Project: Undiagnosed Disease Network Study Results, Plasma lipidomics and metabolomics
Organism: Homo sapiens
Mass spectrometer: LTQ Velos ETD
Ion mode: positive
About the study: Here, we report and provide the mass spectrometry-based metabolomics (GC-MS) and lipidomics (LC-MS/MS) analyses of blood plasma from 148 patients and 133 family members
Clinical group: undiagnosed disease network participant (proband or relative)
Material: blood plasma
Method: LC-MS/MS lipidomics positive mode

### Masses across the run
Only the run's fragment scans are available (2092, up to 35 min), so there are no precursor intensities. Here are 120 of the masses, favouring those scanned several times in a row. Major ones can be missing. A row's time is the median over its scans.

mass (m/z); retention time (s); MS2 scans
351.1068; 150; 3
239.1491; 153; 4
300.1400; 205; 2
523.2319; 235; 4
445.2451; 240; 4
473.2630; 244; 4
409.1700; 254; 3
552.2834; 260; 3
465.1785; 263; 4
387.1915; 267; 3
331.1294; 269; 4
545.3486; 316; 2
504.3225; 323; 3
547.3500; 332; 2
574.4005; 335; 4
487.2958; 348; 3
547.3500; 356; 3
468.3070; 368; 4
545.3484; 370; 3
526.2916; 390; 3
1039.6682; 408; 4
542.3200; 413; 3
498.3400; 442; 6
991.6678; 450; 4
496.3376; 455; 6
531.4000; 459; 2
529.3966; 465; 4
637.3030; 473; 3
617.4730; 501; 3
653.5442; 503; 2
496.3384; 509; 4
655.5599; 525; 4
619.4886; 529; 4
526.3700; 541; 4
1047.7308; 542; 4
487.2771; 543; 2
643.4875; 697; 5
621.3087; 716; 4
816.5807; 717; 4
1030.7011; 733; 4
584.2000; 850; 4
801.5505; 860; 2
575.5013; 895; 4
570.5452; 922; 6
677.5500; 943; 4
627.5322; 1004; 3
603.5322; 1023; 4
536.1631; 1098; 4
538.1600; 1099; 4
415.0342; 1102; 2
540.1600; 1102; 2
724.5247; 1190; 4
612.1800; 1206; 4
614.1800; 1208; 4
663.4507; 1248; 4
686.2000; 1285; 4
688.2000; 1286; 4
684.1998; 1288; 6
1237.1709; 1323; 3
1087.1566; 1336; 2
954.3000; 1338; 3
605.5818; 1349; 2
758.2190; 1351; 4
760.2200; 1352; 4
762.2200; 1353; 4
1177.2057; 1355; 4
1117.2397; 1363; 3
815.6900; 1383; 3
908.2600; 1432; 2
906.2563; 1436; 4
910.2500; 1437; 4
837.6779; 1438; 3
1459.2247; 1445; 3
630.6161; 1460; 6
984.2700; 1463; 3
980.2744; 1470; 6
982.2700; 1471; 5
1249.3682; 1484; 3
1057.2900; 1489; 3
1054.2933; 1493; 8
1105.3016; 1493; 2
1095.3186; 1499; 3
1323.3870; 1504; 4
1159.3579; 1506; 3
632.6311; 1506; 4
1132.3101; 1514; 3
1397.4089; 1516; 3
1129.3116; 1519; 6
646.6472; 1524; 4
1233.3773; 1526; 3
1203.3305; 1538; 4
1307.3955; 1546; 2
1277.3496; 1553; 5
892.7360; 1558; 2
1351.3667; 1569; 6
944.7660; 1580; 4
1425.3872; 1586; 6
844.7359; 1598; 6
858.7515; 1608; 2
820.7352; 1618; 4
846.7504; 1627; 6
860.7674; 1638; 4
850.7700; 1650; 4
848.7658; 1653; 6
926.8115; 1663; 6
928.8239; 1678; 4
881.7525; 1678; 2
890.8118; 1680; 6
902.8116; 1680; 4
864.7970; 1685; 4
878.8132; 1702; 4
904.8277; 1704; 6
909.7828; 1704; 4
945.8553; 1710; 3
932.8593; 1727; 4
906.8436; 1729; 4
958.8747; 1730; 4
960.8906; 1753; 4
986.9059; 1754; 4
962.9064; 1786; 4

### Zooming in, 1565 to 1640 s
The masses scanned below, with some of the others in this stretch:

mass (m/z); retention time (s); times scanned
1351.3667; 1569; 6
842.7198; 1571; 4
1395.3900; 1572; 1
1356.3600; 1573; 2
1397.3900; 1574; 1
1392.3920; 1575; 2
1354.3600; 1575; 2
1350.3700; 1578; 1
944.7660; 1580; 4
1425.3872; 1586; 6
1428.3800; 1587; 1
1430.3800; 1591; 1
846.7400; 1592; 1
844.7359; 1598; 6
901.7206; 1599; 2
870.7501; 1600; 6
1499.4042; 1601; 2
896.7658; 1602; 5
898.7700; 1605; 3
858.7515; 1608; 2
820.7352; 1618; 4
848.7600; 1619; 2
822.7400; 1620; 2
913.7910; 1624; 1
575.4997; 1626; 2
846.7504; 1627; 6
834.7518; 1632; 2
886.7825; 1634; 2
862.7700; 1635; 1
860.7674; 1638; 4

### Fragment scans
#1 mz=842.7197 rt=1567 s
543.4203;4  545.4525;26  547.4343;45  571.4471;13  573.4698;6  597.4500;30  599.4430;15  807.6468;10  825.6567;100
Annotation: The ion is C53H96NO6+. Some main peaks are unassigned, so the spectrum may be mixed.

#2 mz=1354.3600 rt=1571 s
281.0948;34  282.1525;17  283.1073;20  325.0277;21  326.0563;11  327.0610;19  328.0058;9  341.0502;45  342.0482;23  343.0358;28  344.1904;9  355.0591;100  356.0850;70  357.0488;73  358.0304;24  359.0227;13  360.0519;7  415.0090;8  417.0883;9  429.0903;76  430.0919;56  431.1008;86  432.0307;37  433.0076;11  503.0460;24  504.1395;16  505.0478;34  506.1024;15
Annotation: Likely siloxane background ion. A better scan would help confirm this. Confidence 0.93.

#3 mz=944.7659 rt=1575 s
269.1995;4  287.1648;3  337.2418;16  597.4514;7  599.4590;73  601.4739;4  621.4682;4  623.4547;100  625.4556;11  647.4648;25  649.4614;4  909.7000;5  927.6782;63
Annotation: Ion formula probably C61H102NO6+.

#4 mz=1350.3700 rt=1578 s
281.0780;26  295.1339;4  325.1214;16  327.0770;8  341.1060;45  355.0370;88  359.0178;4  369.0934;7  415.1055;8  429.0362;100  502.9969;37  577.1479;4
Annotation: Likely siloxane background ion. A better scan would help confirm this. Confidence 0.93.

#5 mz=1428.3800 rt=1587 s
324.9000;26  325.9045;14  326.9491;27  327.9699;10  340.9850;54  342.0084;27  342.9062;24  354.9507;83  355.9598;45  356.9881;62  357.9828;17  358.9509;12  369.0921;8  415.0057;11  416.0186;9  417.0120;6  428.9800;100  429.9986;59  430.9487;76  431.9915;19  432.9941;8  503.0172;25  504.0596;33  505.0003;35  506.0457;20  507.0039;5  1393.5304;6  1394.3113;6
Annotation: Likely siloxane background ion. A better scan would help confirm this. Confidence 0.93.

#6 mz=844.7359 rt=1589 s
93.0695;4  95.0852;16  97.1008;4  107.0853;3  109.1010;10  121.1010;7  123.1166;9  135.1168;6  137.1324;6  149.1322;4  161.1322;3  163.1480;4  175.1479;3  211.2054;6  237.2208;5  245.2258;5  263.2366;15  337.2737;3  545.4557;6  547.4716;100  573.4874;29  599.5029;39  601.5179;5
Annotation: [M+NH4]+ of TG 50:4, C53H94O6 (rule-based lipid annotation). Sum composition; the individual chains are not resolved.
Fragment ions: 95.0852 C7H11+; 109.1010 C8H13+; 121.1010 C9H13+; 123.1166 C9H15+; 135.1168 C10H15+; 137.1324 C10H17+; 149.1322 C11H17+; 211.2054 C14H27O+; 237.2208 C16H29O+; 245.2258 C18H29+; 263.2366 C18H31O+; 545.4557 C35H61O4+; 547.4716 C35H63O4+; 573.4874 C37H65O4+; 599.5029 C39H67O4+; 601.5179 C39H69O4+

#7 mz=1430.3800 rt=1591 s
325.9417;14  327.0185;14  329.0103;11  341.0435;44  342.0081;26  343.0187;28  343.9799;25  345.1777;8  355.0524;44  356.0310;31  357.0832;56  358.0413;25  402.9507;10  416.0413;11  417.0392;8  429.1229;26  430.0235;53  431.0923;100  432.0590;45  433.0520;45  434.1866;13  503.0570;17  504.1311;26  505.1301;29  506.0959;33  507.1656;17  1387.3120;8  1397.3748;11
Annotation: Likely siloxane background ion. A better scan would help confirm this. Confidence 0.93.

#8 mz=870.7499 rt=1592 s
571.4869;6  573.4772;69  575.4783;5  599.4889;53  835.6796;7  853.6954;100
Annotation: The ion is C55H100NO6+. Confidence 0.99. Class: Glycerolipids.
Fragment ions: 573.4772 C36H63NO4+•; 599.4889 C38H65NO4+•

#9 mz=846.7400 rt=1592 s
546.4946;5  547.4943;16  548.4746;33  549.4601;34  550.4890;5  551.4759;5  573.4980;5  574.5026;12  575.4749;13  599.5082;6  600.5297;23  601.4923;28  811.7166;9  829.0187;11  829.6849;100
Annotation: Ion formula probably C53H98NO6+. The selected precursor is its M+2 isotope peak.

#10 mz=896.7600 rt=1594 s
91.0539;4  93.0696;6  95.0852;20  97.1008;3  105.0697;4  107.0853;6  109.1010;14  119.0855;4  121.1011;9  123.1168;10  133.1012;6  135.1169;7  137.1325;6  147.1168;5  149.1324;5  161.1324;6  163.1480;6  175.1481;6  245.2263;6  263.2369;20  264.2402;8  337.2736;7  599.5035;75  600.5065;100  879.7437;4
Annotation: Ion formula probably C57H102NO6+.
Fragment ions: 93.0696 C7H9+; 95.0852 C7H11+; 107.0853 C8H11+; 109.1010 C8H13+; 119.0855 C9H11+; 121.1011 C9H13+; 123.1168 C9H15+; 133.1012 C10H13+; 135.1169 C10H15+; 137.1325 C10H17+; 147.1168 C11H15+; 149.1324 C11H17+; 161.1324 C12H17+; 163.1480 C12H19+; 175.1481 C13H19+; 245.2263 C18H29+; 263.2369 C18H31O+; 337.2736 C21H37O3+; 599.5035 C39H67O4+; 600.5065 C39H68O4+•; 879.7437 C57H99O6+ (loss of NH3)

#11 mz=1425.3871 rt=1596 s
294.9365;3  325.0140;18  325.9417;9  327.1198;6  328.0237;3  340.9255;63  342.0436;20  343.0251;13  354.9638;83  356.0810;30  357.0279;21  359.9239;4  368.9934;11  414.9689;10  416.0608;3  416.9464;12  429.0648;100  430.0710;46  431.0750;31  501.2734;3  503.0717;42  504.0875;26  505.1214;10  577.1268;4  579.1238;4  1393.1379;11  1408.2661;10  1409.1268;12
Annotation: Likely siloxane background ion. A better scan would help confirm this. Confidence 0.93.

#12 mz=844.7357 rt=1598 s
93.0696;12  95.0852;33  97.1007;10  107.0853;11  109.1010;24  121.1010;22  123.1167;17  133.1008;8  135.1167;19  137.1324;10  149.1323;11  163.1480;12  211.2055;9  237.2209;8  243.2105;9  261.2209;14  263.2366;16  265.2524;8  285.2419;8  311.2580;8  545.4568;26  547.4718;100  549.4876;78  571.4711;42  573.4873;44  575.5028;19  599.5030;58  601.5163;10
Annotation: [M+NH4]+ of TG 50:4, C53H94O6 (rule-based lipid annotation).
Fragment ions: 93.0696 C7H9+; 95.0852 C7H11+; 97.1007 C7H13+; 107.0853 C8H11+; 109.1010 C8H13+; 121.1010 C9H13+; 123.1167 C9H15+; 133.1008 C10H13+; 135.1167 C10H15+; 137.1324 C10H17+; 149.1323 C11H17+; 163.1480 C12H19+; 211.2055 C14H27O+; 237.2209 C16H29O+; 243.2105 C18H27+; 261.2209 C18H29O+; 263.2366 C18H31O+; 265.2524 C18H33O+; 285.2419 C17H33O3+; 311.2580 C19H35O3+; 545.4568 C35H61O4+; 547.4718 C35H63O4+; 549.4876 C35H65O4+; 571.4711 C37H63O4+; 573.4873 C37H65O4+; 575.5028 C37H67O4+; 599.5030 C39H67O4+; 601.5163 C39H69O4+

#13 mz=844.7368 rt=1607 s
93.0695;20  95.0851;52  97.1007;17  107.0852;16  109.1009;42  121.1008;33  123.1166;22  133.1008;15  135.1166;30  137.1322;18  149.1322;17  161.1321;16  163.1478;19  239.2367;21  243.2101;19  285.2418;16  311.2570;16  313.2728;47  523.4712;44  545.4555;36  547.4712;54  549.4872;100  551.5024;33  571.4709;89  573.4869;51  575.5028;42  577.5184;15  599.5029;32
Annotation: triacylglycerol; TG 50:4; C53H94O6; [M+NH4]+.
Fragment ions: 93.0695 C7H9+; 95.0851 C7H11+; 97.1007 C7H13+; 107.0852 C8H11+; 109.1009 C8H13+; 121.1008 C9H13+; 123.1166 C9H15+; 133.1008 C10H13+; 135.1166 C10H15+; 137.1322 C10H17+; 149.1322 C11H17+; 161.1321 C12H17+; 163.1478 C12H19+; 239.2367 C16H31O+; 243.2101 C18H27+; 285.2418 C17H33O3+; 311.2570 C19H35O3+; 313.2728 C19H37O3+; 523.4712 C33H63O4+; 545.4555 C35H61O4+; 547.4712 C35H63O4+; 549.4872 C35H65O4+; 551.5024 C35H67O4+; 571.4709 C37H63O4+; 573.4869 C37H65O4+; 575.5028 C37H67O4+; 577.5184 C37H69O4+; 599.5029 C39H67O4+

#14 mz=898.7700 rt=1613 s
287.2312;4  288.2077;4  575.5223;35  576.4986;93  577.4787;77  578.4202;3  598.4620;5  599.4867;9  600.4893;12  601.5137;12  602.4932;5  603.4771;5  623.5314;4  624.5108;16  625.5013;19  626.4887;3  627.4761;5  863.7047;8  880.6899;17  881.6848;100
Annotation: Ion formula probably C57H102NO6+. The selected precursor is its M+2 isotope peak. Confidence 0.87.

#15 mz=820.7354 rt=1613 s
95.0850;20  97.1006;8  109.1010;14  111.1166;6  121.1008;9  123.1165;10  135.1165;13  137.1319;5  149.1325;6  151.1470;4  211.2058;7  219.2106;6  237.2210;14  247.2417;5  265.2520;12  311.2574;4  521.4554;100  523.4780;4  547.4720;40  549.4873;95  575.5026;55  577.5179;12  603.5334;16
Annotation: triacylglycerol; TG 48:2; C51H94O6; [M+NH4]+. Only the total of carbons and double bonds is known.
Fragment ions: 95.0850 C7H11+; 97.1006 C7H13+; 109.1010 C8H13+; 111.1166 C8H15+; 121.1008 C9H13+; 123.1165 C9H15+; 135.1165 C10H15+; 137.1319 C10H17+; 149.1325 C11H17+; 151.1470 C11H19+; 211.2058 C14H27O+; 219.2106 C16H27+; 237.2210 C16H29O+; 247.2417 C18H31+; 265.2520 C18H33O+; 311.2574 C19H35O3+; 521.4554 C33H61O4+; 547.4720 C35H63O4+; 549.4873 C35H65O4+; 575.5026 C37H67O4+; 577.5179 C37H69O4+; 603.5334 C39H71O4+

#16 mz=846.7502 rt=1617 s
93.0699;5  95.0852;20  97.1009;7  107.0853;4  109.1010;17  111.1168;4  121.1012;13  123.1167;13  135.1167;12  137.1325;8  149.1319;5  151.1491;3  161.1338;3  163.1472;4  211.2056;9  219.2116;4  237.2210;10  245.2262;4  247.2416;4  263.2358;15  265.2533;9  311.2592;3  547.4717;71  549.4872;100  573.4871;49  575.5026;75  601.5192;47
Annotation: [M+NH4]+ of TG 50:3, C53H96O6 (rule-based lipid annotation). Sum composition; the individual chains are not resolved.
Fragment ions: 93.0699 C7H9+; 95.0852 C7H11+; 97.1009 C7H13+; 107.0853 C8H11+; 109.1010 C8H13+; 111.1168 C8H15+; 121.1012 C9H13+; 123.1167 C9H15+; 135.1167 C10H15+; 137.1325 C10H17+; 149.1319 C11H17+; 163.1472 C12H19+; 211.2056 C14H27O+; 237.2210 C16H29O+; 263.2358 C18H31O+; 265.2533 C18H33O+; 547.4717 C35H63O4+; 549.4872 C35H65O4+; 573.4871 C37H65O4+; 575.5026 C37H67O4+; 601.5192 C39H69O4+

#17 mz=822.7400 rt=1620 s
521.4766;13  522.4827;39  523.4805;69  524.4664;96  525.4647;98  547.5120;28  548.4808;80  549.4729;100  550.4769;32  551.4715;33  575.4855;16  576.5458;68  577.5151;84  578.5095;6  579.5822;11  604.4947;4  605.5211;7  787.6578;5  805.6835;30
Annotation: Ion formula probably C51H98NO6+. The selected precursor is its M+2 isotope peak. Confidence 0.58.

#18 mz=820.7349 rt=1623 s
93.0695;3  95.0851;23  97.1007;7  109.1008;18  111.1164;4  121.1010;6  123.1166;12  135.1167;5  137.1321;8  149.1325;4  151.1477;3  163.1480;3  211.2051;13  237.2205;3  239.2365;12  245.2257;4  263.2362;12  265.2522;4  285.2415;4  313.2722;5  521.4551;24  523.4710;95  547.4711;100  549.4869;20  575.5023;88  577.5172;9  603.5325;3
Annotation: Lipid: TG 48:2 (C51H94O6, [M+NH4]+).
Fragment ions: 95.0851 C7H11+; 97.1007 C7H13+; 109.1008 C8H13+; 111.1164 C8H15+; 121.1010 C9H13+; 123.1166 C9H15+; 135.1167 C10H15+; 137.1321 C10H17+; 211.2051 C14H27O+; 239.2365 C16H31O+; 263.2362 C18H31O+; 285.2415 C17H33O3+; 313.2722 C19H37O3+; 521.4551 C33H61O4+; 523.4710 C33H63O4+; 547.4711 C35H63O4+; 549.4869 C35H65O4+; 575.5023 C37H67O4+; 577.5172 C37H69O4+

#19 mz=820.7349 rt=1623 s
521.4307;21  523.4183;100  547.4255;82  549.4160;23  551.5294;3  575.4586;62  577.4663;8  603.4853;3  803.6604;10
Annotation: Ion formula probably C51H98NO6+. A better scan would help confirm this. Some main peaks are unassigned, so the spectrum may be mixed.

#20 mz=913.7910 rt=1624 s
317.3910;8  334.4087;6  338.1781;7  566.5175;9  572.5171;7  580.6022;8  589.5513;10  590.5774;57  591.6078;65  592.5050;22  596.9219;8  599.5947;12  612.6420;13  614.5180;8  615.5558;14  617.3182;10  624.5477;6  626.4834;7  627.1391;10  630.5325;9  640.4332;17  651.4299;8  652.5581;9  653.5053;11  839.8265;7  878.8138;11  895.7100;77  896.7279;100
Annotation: The ion is C57H105N2O6+. Another ion of the same compound would help confirm this.

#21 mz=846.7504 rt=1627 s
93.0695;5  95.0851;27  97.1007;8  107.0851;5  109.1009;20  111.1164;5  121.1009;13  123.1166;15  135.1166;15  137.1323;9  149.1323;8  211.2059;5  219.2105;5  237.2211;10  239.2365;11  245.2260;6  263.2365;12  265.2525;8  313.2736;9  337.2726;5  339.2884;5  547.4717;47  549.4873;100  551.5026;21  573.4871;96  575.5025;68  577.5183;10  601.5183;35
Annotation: triacylglycerol; TG 50:3; C53H96O6; [M+NH4]+.
Fragment ions: 93.0695 C7H9+; 95.0851 C7H11+; 97.1007 C7H13+; 107.0851 C8H11+; 109.1009 C8H13+; 111.1164 C8H15+; 121.1009 C9H13+; 123.1166 C9H15+; 135.1166 C10H15+; 137.1323 C10H17+; 149.1323 C11H17+; 211.2059 C14H27O+; 219.2105 C16H27+; 237.2211 C16H29O+; 239.2365 C16H31O+; 245.2260 C18H29+; 263.2365 C18H31O+; 265.2525 C18H33O+; 313.2736 C19H37O3+; 337.2726 C21H37O3+; 339.2884 C21H39O3+; 547.4717 C35H63O4+; 549.4873 C35H65O4+; 551.5026 C35H67O4+; 573.4871 C37H65O4+; 575.5025 C37H67O4+; 577.5183 C37H69O4+; 601.5183 C39H69O4+

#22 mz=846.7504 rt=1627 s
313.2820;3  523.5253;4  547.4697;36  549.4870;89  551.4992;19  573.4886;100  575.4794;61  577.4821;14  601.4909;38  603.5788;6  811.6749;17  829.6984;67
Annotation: [M+NH4]+ of TG 50:3, C53H96O6 (rule-based lipid annotation). Only the total of carbons and double bonds is known.
Fragment ions: 547.4697 C35H63O4+; 549.4870 C35H65O4+; 551.4992 C35H67O4+; 573.4886 C37H65O4+

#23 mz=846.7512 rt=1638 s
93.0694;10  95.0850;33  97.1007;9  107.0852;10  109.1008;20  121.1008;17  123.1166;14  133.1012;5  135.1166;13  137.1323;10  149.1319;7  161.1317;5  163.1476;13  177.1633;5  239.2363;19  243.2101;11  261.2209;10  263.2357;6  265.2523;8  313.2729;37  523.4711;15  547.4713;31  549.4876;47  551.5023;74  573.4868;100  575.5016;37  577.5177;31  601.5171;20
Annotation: [M+NH4]+ of TG 50:3, C53H96O6 (rule-based lipid annotation). Only the total of carbons and double bonds is known.
Fragment ions: 93.0694 C7H9+; 95.0850 C7H11+; 97.1007 C7H13+; 107.0852 C8H11+; 109.1008 C8H13+; 121.1008 C9H13+; 123.1166 C9H15+; 133.1012 C10H13+; 135.1166 C10H15+; 137.1323 C10H17+; 149.1319 C11H17+; 161.1317 C12H17+; 163.1476 C12H19+; 177.1633 C13H21+; 239.2363 C16H31O+; 243.2101 C18H27+; 261.2209 C18H29O+; 263.2357 C18H31O+; 265.2523 C18H33O+; 313.2729 C19H37O3+; 523.4711 C33H63O4+; 547.4713 C35H63O4+; 549.4876 C35H65O4+; 551.5023 C35H67O4+; 573.4868 C37H65O4+; 575.5016 C37H67O4+; 577.5177 C37H69O4+; 601.5171 C39H69O4+

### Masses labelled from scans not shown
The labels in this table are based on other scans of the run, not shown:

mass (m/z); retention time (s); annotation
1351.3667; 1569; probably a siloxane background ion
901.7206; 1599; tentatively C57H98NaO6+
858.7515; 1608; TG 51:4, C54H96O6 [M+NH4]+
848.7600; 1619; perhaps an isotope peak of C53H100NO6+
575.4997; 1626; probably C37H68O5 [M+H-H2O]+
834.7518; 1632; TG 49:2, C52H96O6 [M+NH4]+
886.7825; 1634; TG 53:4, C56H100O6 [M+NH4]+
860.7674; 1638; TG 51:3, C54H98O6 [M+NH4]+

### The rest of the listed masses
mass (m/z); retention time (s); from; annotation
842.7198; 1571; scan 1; probably C53H96NO6+ (the spectrum may be mixed)
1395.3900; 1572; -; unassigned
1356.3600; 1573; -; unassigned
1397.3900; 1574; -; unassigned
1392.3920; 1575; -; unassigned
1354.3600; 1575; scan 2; probably a siloxane background ion
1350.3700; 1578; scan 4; probably a siloxane background ion
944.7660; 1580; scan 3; tentatively C61H102NO6+
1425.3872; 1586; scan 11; probably a siloxane background ion
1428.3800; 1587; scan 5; probably a siloxane background ion
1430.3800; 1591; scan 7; probably a siloxane background ion
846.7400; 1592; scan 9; perhaps an isotope peak of C53H98NO6+
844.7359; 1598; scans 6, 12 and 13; TG 50:4, C53H94O6 [M+NH4]+
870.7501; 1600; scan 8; C55H100NO6+
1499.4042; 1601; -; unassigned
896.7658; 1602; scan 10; tentatively C57H102NO6+
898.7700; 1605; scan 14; perhaps an isotope peak of C57H102NO6+
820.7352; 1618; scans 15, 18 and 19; TG 48:2, C51H94O6 [M+NH4]+
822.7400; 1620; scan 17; perhaps an isotope peak of C51H98NO6+
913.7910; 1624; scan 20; probably C57H105N2O6+
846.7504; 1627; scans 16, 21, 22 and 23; TG 50:3, C53H96O6 [M+NH4]+
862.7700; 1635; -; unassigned